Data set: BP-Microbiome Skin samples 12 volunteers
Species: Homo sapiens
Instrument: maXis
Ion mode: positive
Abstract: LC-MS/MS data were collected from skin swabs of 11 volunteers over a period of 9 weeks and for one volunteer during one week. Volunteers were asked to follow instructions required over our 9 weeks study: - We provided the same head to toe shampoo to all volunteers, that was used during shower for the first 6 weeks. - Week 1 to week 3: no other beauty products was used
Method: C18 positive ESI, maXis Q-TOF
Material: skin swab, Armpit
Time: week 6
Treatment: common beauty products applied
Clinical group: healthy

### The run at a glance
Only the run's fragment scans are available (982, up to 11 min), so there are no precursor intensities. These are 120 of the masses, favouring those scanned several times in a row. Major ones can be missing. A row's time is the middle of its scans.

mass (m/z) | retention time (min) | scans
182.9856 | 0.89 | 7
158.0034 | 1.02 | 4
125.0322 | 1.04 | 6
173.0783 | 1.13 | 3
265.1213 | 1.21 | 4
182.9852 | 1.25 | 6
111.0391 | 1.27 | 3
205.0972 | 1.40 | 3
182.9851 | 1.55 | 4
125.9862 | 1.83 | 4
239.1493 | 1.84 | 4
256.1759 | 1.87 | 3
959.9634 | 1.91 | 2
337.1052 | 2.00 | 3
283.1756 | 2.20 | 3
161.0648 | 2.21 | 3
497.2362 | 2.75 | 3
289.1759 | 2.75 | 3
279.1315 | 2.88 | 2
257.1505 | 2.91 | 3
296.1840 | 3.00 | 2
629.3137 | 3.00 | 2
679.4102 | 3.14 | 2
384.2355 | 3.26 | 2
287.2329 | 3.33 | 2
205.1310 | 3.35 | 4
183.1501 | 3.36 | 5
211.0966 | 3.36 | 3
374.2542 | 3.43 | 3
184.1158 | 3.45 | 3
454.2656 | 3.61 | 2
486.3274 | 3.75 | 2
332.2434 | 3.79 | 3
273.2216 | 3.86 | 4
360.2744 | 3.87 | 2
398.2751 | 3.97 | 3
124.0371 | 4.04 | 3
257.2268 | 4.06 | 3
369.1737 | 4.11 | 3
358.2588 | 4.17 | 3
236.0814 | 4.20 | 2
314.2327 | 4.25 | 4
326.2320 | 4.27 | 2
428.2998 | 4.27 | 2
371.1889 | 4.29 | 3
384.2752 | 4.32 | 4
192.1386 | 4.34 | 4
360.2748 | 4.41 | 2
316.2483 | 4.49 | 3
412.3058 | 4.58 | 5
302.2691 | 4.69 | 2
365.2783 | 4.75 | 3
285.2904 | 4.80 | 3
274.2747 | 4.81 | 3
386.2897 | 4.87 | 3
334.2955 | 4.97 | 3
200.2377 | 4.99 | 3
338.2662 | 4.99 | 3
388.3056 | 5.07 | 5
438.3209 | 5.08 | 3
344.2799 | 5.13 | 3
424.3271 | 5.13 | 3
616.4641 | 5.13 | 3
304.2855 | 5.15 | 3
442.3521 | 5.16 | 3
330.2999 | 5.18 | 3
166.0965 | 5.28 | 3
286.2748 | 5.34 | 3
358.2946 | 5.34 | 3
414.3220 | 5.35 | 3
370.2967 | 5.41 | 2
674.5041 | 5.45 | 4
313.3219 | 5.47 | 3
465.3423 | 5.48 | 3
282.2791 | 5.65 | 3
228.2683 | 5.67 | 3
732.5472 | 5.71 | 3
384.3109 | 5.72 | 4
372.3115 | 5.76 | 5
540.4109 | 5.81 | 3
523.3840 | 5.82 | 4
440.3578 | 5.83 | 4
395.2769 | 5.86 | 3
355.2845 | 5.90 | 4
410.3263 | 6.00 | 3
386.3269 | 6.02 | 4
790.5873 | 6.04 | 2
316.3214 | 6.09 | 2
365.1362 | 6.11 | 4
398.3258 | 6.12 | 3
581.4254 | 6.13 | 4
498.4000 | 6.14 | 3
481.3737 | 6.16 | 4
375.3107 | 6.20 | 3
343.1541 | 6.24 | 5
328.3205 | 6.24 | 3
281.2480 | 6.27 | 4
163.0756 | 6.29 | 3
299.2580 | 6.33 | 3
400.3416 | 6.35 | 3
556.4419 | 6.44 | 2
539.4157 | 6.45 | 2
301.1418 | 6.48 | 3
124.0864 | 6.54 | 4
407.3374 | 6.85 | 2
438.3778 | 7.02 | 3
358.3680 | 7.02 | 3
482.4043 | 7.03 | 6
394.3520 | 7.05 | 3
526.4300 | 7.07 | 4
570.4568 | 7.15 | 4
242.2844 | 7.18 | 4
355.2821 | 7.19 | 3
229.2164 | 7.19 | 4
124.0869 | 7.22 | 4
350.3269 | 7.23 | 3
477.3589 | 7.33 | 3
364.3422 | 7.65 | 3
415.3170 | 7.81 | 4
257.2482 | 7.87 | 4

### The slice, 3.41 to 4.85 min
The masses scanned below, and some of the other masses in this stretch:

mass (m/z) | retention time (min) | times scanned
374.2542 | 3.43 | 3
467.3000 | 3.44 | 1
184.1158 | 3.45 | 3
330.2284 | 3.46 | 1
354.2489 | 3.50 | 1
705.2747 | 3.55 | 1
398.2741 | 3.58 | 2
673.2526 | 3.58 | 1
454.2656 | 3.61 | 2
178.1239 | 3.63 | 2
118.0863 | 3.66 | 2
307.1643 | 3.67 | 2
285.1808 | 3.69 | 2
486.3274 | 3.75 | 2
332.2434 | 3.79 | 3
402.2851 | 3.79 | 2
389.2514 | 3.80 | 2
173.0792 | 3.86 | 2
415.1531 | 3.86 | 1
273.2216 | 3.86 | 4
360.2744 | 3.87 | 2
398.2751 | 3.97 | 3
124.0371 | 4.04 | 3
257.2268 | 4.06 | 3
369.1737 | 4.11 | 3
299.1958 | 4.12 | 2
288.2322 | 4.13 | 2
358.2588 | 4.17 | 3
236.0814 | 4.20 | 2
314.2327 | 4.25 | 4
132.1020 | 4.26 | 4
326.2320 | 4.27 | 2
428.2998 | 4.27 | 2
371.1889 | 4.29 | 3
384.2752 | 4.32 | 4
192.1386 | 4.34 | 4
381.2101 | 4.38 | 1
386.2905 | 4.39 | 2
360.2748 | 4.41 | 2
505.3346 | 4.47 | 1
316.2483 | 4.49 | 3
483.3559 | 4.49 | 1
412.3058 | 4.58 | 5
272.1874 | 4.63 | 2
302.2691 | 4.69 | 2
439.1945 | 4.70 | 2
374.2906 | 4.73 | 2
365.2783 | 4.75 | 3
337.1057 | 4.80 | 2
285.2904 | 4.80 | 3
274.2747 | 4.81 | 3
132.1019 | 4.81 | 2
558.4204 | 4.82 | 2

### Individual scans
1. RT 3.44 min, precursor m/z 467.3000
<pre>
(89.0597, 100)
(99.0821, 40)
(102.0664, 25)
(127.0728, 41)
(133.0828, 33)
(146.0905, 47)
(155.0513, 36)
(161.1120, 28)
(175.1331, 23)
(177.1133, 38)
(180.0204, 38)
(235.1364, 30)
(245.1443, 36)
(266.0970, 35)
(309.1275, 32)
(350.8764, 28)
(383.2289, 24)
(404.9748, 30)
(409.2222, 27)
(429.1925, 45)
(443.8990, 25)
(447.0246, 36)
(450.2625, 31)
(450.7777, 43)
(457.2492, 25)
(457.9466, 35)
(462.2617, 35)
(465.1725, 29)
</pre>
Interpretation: Tentative composition C26H43O7+. Much of the strong signal is not assigned to this ion.

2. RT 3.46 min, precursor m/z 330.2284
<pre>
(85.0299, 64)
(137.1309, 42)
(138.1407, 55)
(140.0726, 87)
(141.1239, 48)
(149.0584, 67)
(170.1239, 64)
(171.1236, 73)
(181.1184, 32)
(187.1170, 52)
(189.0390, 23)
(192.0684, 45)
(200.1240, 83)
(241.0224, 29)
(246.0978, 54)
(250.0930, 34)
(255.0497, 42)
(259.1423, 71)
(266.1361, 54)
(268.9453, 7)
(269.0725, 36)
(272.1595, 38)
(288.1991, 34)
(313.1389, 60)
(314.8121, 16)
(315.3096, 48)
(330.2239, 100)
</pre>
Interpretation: Tentative composition C17H32NO5+. This scan alone may not settle the call. Much of the strong signal is not assigned to this ion.

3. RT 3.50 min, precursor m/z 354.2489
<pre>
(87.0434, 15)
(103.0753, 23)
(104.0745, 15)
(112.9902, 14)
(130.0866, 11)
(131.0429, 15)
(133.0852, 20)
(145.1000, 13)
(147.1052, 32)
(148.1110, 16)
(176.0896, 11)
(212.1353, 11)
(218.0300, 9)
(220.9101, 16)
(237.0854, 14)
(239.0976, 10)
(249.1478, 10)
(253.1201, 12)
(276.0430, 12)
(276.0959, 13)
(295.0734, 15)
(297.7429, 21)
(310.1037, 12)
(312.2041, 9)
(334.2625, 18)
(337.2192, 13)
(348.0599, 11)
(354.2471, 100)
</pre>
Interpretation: Fragments with one fitting formula: 87.0434 C4H7O2+. No confident formula. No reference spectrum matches.

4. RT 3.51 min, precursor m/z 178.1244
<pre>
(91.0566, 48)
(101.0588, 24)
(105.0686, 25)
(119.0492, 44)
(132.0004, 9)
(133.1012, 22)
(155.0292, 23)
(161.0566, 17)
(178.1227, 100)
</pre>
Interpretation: The ion is C11H16NO+. This scan alone may not settle the call.

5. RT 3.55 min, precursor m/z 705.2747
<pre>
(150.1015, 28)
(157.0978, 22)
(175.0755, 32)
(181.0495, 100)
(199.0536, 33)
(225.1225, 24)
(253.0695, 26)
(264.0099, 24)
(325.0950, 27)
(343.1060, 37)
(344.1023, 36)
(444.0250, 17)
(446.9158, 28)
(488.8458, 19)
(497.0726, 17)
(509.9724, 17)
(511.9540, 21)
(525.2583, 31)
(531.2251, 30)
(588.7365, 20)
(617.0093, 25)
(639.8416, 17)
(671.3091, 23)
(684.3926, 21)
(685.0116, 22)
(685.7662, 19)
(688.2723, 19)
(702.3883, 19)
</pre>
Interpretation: The ion is C35H45O15+. This scan alone may not settle the call. Much of the strong signal is not assigned to this ion.

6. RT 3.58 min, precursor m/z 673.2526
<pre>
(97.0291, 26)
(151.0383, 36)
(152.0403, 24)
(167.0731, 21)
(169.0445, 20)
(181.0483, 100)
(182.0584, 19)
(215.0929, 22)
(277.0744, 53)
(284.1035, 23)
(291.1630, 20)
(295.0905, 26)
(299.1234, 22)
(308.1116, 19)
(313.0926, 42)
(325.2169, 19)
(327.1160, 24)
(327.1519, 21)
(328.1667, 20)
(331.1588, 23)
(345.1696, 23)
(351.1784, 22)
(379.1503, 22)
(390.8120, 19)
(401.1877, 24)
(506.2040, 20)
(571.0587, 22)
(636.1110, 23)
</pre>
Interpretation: Tentative composition C32H42NaO14+. This scan alone may not settle the call. (p = 0.74).
Peak assignments: 97.0291: C5H5O2+ | 151.0383: C8H7O3+ | 215.0929: C10H15O5+ | 277.0744: C7H17O11+ | 299.1234: C16H20NaO4+ | 313.0926: C14H17O8+ | 325.2169: C22H29O2+ | 331.1588: C12H27O10+

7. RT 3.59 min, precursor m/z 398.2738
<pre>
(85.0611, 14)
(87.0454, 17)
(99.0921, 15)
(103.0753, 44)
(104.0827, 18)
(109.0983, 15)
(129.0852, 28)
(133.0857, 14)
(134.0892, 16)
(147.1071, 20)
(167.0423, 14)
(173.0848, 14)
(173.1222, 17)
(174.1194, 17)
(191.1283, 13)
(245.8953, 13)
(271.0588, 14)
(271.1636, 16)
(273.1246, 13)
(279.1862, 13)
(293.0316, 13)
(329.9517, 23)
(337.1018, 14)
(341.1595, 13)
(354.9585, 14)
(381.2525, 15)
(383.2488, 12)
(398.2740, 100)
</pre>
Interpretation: Fragments with one fitting formula: 104.0827 C3H10N3O+, 99.0921 C5H11N2+, 87.0454 C4H7O2+. No confident formula. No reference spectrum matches.

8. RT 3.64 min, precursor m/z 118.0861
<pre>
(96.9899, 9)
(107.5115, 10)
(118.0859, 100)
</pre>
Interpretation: Tentative composition C5H12NO2+. This scan alone may not settle the call.

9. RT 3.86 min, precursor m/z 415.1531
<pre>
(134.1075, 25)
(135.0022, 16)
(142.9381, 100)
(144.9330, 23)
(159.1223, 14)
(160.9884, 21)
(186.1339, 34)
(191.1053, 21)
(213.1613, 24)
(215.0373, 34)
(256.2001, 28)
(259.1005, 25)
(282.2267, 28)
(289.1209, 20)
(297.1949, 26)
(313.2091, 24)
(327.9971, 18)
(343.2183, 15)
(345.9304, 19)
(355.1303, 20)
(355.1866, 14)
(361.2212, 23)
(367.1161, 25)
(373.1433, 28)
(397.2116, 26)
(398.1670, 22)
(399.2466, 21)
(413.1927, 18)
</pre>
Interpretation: Mass differences fit C2H2O to 373.1433, C2H4O2 to 355.1303. No confident formula. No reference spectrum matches.

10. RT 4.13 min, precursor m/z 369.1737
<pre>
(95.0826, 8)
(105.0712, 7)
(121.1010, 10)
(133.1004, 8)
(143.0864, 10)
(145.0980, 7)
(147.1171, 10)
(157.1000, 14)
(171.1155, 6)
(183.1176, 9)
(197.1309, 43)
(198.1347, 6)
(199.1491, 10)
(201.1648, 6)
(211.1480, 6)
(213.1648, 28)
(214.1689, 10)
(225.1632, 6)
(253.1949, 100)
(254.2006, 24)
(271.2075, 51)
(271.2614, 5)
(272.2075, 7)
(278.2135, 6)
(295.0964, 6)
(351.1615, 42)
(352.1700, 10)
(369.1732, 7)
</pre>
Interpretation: Level 3: C19H28O5S | [M+H]+ | dehydroepiandrosterone sulfate or isomer | CC12CCC3C(CC=C4CC(OS(=O)(=O)O)CCC43C)C1CCC2=O.
Peak assignments: 105.0712: C8H9+ | 121.1010: C9H13+ | 133.1004: C10H13+ | 143.0864: C11H11+ | 147.1171: C11H15+ | 157.1000: C12H13+ | 171.1155: C13H15+ | 183.1176: C14H15+ | 197.1309: C15H17+ | 199.1491: C15H19+ | 211.1480: C16H19+ | 213.1648: C16H21+ | 225.1632: C17H21+ | 271.2075: C19H27O+ (H2O4S lost) | 351.1615: C19H27O4S+ (H2O lost) | 369.1732: precursor

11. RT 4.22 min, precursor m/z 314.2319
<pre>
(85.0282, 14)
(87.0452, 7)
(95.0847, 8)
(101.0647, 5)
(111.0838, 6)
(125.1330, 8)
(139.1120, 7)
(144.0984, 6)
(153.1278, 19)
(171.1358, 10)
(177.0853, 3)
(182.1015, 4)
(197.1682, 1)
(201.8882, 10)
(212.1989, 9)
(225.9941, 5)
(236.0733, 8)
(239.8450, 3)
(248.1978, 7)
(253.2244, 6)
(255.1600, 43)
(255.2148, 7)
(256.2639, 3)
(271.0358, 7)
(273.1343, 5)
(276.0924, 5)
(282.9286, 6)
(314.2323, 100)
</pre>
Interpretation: The ion is C17H32NO4+. (p = 0.94).
Peak assignments: 85.0282: C4H5O2+ | 87.0452: C4H7O2+ | 95.0847: C7H11+ | 125.1330: C9H17+ | 139.1120: C9H15O+ | 153.1278: C10H17O+ | 212.1989: C13H26NO+ | 255.1600: C14H23O4+ (C3H9N lost) | 314.2323: precursor

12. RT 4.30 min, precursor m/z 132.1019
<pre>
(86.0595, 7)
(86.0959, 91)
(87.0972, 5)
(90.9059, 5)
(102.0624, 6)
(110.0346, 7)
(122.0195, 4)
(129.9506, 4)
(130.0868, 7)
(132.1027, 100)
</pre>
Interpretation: C6H14NO2+; most likely C6H13NO2 as [M+H]+. No structure assigned. (p = 0.96).
Peak assignments: 86.0595: C4H8NO+ (C2H6O lost) | 86.0959: C5H12N+ (CH2O2 lost) | 132.1027: precursor
Possible structures for C6H13NO2 [M+H]+ (probability): 5% 2-(propylamino)propanoic acid, CCCNC(C)C(=O)O | 5% Leucine, CC(C)CC(N)C(=O)O | 90% something else

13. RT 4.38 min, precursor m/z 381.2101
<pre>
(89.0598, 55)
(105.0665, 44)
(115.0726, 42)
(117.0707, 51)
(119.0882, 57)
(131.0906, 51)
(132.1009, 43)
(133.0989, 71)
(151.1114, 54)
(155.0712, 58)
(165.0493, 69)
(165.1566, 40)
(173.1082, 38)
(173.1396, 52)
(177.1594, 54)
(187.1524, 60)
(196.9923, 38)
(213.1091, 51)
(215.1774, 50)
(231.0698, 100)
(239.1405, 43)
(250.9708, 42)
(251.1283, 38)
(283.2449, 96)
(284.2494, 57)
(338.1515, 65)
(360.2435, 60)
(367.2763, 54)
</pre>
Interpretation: Fragments with one fitting formula: 117.0707 C9H9+, 89.0598 C4H9O2+. Commonly read as 89.0598 (polyethylene glycol unit), though other structures fit. No confident formula. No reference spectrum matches.

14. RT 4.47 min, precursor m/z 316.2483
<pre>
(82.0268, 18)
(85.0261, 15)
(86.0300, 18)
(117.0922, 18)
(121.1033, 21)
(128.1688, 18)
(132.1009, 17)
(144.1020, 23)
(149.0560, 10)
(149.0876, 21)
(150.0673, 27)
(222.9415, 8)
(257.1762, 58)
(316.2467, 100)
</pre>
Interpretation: The ion is C17H34NO4+. (p = 0.94).
Peak assignments: 117.0922: C6H13O2+ | 132.1009: C6H14NO2+ | 144.1020: C7H14NO2+ | 257.1762: C14H25O4+ (C3H9N lost) | 316.2467: precursor

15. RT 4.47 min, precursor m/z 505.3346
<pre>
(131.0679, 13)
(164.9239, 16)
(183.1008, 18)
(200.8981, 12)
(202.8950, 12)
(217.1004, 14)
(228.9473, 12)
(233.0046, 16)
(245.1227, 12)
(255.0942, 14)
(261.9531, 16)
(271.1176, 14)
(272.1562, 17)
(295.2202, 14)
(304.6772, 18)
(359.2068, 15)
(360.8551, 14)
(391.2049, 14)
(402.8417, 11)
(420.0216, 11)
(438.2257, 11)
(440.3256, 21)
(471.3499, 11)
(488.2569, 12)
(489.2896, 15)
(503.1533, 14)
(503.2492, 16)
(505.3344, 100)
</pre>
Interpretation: Tentative composition C24H50NaO9+. Another ion of the same compound would help confirm this. Much of the strong signal is not assigned to this ion.

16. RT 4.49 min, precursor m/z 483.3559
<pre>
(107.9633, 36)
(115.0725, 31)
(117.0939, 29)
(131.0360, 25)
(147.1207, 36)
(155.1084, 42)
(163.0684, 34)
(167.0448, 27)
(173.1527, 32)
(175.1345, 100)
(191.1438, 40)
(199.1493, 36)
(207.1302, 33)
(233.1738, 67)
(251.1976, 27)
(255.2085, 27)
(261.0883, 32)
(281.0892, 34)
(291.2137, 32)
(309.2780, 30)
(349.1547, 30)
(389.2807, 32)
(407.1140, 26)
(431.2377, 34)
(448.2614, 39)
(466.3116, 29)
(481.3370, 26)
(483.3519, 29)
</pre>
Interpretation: Tentative composition C24H51O9+. Much of the strong signal is not assigned to this ion.

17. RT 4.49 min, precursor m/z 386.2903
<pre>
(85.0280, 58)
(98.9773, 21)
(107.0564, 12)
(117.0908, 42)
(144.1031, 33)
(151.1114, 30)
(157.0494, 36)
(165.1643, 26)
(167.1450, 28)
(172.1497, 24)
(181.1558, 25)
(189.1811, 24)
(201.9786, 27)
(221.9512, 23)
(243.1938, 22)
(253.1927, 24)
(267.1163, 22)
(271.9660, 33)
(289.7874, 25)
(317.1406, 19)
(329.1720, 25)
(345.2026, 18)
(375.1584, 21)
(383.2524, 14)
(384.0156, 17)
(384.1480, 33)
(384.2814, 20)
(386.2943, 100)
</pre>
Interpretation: acylcarnitine; CAR 14:1;O; C21H39NO5; [M+H]+. The places of the oxygens and of any double bond are not determined.
Peak assignments: 85.0280: C4H5O2+ | 117.0908: C6H13O2+ | 144.1031: C7H14NO2+ | 151.1114: C10H15O+ | 157.0494: C7H9O4+ | 165.1643: C12H21+ | 243.1938: C14H27O3+ | 253.1927: C19H25+ | 386.2943: precursor

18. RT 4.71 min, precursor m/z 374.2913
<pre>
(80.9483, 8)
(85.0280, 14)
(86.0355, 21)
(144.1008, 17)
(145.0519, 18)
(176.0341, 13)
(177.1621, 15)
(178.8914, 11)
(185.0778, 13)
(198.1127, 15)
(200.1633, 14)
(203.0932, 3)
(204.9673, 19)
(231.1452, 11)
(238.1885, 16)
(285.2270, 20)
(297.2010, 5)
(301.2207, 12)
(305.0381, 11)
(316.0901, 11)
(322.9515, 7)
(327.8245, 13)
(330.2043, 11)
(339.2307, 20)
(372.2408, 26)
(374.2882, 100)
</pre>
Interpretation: [M+H]+ of CAR 13:0;O, C20H39NO5 (rule-based lipid annotation). The places of the oxygens and of any double bond are not determined.
Peak assignments: 85.0280: C4H5O2+ | 144.1008: C7H14NO2+ | 177.1621: C13H21+ | 198.1127: C10H16NO3+ | 200.1633: C11H22NO2+ | 374.2882: precursor

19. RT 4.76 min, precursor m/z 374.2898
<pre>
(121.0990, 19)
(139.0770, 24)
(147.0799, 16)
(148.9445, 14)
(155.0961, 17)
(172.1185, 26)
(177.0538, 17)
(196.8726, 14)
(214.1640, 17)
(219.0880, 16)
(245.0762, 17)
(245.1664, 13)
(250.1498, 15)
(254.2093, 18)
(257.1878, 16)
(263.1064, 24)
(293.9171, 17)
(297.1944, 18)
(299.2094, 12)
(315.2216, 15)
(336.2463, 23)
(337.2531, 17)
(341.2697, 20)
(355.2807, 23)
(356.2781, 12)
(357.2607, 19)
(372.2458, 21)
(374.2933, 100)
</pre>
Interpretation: Mass differences fit NH3 to 357.2607, H2O to 356.2781. No confident formula. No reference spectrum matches.

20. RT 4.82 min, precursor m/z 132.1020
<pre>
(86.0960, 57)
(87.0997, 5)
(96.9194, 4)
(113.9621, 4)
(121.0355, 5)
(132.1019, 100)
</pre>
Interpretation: C6H14NO2+; most likely C6H13NO2 as [M+H]+. No structure assigned. (p = 0.97).
Peak assignments: 86.0960: C5H12N+ (CH2O2 lost) | 132.1019: precursor
Possible structures for C6H13NO2 [M+H]+ (probability): 31% Leucine, CC(C)CC(N)C(=O)O | 6% Isoleucine, CCC(C)C(N)C(=O)O | 63% something else

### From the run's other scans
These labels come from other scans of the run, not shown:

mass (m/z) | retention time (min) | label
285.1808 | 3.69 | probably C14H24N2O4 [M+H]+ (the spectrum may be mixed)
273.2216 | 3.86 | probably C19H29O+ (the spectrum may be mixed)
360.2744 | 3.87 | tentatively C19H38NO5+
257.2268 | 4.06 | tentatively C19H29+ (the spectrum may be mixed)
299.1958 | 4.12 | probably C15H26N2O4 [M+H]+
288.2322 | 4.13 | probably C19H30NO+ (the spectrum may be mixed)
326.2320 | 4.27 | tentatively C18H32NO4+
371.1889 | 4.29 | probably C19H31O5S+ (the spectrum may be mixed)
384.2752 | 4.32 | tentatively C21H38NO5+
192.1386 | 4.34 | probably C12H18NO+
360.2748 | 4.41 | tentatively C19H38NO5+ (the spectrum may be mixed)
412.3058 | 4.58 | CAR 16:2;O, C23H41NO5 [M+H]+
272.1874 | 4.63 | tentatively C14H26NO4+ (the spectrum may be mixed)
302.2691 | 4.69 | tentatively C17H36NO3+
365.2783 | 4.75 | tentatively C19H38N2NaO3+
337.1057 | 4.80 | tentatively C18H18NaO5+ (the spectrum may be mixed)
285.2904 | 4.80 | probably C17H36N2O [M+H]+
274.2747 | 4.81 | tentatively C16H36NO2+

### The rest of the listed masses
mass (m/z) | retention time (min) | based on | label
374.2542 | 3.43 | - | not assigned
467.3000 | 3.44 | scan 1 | tentatively C26H43O7+ (the spectrum may be mixed)
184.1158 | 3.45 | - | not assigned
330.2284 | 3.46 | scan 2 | tentatively C17H32NO5+ (the spectrum may be mixed)
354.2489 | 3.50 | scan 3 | not assigned
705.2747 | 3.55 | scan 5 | probably C35H45O15+ (the spectrum may be mixed)
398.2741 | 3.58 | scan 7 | not assigned
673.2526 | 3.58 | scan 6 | tentatively C32H42NaO14+
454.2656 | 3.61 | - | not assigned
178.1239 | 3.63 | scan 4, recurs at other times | probably C11H16NO+ (perhaps background, or a peak's tail)
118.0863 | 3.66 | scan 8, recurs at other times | tentatively C5H12NO2+ (perhaps background, or a peak's tail)
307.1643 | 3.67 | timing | probably [M+Na]+ of the molecule that gives 285.1808 (C14H24N2O4)
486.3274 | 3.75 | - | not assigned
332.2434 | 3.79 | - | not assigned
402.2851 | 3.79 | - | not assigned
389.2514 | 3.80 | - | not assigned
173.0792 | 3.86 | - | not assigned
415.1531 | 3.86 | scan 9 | not assigned
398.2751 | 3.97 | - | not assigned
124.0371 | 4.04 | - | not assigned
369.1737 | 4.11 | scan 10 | tentatively dehydroepiandrosterone sulfate or an isomer, C19H28O5S [M+H]+
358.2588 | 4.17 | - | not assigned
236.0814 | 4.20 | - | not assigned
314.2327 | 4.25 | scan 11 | C17H32NO4+
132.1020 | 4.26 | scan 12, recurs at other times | probably C6H13NO2 [M+H]+ (perhaps background, or a peak's tail)
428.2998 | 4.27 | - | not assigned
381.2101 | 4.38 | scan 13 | not assigned
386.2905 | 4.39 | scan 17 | CAR 14:1;O, C21H39NO5 [M+H]+
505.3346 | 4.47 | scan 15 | tentatively C24H50NaO9+ (the spectrum may be mixed)
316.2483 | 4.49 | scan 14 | C17H34NO4+
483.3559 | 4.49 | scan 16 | tentatively C24H51O9+ (the spectrum may be mixed)
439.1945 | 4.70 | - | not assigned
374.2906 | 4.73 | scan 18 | CAR 13:0;O, C20H39NO5 [M+H]+
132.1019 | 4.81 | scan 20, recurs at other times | probably C6H13NO2 [M+H]+ (perhaps background, or a peak's tail)
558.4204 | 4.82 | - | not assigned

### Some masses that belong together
- At 3.69 min, 2 masses probably come from one molecule, C14H24N2O4: 285.1808 [M+H]+ and 307.1643 [M+Na]+.